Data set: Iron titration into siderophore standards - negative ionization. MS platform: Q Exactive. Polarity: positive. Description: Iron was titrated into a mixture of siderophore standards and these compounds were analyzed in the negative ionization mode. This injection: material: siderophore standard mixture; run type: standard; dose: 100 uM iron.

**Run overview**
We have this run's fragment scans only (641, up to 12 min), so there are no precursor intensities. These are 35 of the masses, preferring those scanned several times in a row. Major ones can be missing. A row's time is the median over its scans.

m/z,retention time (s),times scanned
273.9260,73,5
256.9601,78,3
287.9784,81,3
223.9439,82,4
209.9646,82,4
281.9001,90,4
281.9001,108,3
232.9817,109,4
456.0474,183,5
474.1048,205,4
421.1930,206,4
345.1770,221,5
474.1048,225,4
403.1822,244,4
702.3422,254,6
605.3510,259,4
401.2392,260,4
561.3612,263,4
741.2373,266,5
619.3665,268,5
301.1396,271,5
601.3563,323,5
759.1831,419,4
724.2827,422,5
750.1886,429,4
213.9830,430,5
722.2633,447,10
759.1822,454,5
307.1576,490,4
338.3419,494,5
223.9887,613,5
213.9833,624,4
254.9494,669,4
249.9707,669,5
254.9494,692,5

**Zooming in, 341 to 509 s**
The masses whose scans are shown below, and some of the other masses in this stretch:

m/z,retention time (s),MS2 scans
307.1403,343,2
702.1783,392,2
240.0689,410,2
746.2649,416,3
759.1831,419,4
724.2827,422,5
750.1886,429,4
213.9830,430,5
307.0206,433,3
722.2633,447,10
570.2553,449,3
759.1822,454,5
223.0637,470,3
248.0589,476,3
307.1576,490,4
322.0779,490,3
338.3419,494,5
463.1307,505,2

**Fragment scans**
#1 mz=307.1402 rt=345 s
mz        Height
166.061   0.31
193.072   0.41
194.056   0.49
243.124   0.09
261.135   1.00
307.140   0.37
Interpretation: C14H19N4O4+; most likely C14H18N4O4 as [M+H]+. No structure assigned. Confidence 0.97.
Peak assignments:
  166.061 = C7H8N3O2+
  193.072 = C8H9N4O2+
  194.056 = C8H8N3O3+
  243.124 = C13H15N4O+
  261.135 = C13H17N4O2+
  307.140 = precursor
Ranked candidates for C14H18N4O4 [M+H]+:
  CCC(C)C(NC(=O)c1cc(C)c2c(=O)[nH][nH]c2n1)C(=O)O (in silico) 0.14
  not listed 0.86

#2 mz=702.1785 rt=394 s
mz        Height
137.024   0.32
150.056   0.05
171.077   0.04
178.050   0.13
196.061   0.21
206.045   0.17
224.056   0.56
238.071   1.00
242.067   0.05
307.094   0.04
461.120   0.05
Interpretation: C31H32N3O16+; most likely C31H31N3O16 as [M+H]+. No structure assigned. Confidence 0.97.
Peak assignments:
  137.024 = C7H5O3+
  150.056 = C8H8NO2+
  171.077 = C7H11N2O3+
  178.050 = C9H8NO3+
  196.061 = C9H10NO4+
  206.045 = C10H8NO4+
  224.056 = C10H10NO5+
  238.071 = C11H12NO5+
  461.120 = C21H21N2O10+
Ranked candidates for C31H31N3O16 [M+H]+:
  COC(=O)C(COC(=O)C(COC(=O)C(CO)NC(=O)c1cccc(O)c1O)NC(=O)c1cccc(O)c1O)NC(=O)c1cccc(O)c1O (in silico) 0.22
  not listed 0.78

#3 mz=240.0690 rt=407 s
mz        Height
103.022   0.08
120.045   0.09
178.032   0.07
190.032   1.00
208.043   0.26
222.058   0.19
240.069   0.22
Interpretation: C11H14NO3S+; most likely C11H13NO3S as [M+H]+. No structure assigned. Confidence 0.97.
Peak assignments:
  103.022 = C4H7OS+
  120.045 = C7H6NO+
  178.032 = C9H8NOS+
  190.032 = C10H8NOS+
  208.043 = C10H10NO2S+
  222.058 = C11H12NO2S+
  240.069 = precursor
Ranked candidates for C11H13NO3S [M+H]+:
  COC(O)C1CSC(c2ccccc2O)=N1 (in silico) 0.09
  COCC1(O)CSC(c2ccccc2O)=N1 (in silico) 0.04
  COC1(CO)CSC(c2ccccc2O)=N1 (in silico) 0.03
  COC1SC(c2ccccc2O)=NC1CO (in silico) 0.03
  not listed 0.81

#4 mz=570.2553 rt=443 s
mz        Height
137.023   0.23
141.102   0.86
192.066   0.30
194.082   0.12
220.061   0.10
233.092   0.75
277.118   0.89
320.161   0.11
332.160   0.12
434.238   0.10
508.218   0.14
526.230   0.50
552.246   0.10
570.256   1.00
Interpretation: Composition C28H36N5O8+; not identified further. Confidence 0.92.
Peak assignments:
  137.023 = C7H5O3+
  141.102 = C7H13N2O+
  192.066 = C10H10NO3+
  194.082 = C10H12NO3+
  233.092 = C12H13N2O3+
  277.118 = C14H17N2O4+
  320.161 = C16H22N3O4+
  332.160 = C17H22N3O4+
  526.230 = C26H32N5O7+
  552.246 = C28H34N5O7+
  570.256 = precursor

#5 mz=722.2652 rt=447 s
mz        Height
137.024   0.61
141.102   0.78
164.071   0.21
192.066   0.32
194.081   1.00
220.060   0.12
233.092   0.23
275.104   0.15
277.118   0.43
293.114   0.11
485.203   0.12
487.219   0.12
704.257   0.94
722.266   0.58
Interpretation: Ion C35H43ClF2N3O9+; neutral C35H42ClF2N3O9, RDBE 15; structure open.
Peak assignments:
  137.024 = C7H5O3+
  141.102 = C7H13N2O+
  164.071 = C9H10NO2+
  192.066 = C10H10NO3+
  194.081 = C10H12NO3+
  220.060 = C11H10NO4+
  233.092 = C12H13N2O3+
  277.118 = C14H17N2O4+
  485.203 = C24H32ClF2N2O4+
  487.219 = C24H34ClF2N2O4+
  704.257 = C35H41ClF2N3O8+
  722.266 = precursor

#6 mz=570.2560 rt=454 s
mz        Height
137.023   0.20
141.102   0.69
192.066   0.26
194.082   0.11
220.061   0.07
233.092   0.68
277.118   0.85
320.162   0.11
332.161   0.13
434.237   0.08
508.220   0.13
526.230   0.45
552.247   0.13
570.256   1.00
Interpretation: Composition C28H36N5O8+; not identified further. Confidence 0.92.
Peak assignments:
  137.023 = C7H5O3+
  141.102 = C7H13N2O+
  192.066 = C10H10NO3+
  194.082 = C10H12NO3+
  220.061 = C11H10NO4+
  233.092 = C12H13N2O3+
  277.118 = C14H17N2O4+
  320.162 = C16H22N3O4+
  332.161 = C17H22N3O4+
  508.220 = C26H30N5O6+
  526.230 = C26H32N5O7+
  552.247 = C28H34N5O7+
  570.256 = precursor

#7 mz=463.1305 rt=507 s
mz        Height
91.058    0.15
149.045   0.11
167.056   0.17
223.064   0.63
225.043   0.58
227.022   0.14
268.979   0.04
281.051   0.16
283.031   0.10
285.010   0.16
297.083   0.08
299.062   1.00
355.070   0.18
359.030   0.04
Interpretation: C23H25F3N2O5S, [M+H-2H2O]+, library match (level 2). SMILES c1(S(=O)(=O)N2C(C)CN(c3ccc(OC(F)(F)F)cc3)CC2C)cccc2c1CC(C(=O)O)C2.
Peak assignments:
  91.058 = C4H11S+
  281.051 = C16H11NO2S+•
  299.062 = C16H13NO3S+•
  355.070 = C19H10F3N2O2+
  359.030 = C17H9F2N2O3S+

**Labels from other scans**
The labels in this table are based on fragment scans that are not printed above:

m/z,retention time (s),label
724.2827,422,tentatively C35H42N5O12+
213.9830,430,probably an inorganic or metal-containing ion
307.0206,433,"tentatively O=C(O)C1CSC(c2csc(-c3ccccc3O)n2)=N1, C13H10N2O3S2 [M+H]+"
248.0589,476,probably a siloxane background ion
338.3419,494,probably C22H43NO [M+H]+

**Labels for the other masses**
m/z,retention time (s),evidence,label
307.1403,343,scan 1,probably C14H18N4O4 [M+H]+
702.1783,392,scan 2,probably C31H31N3O16 [M+H]+
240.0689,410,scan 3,probably C11H13NO3S [M+H]+
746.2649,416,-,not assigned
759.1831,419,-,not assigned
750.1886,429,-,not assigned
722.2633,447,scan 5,C35H43ClF2N3O9+
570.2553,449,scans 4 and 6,C28H36N5O8+
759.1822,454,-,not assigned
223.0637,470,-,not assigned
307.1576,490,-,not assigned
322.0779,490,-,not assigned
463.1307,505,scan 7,"putatively CC1CN(c2ccc(OC(F)(F)F)cc2)CC(C)N1S(=O)(=O)c1cccc2c1CC(C(=O)O)C2, C23H25F3N2O5S [M+H-2H2O]+"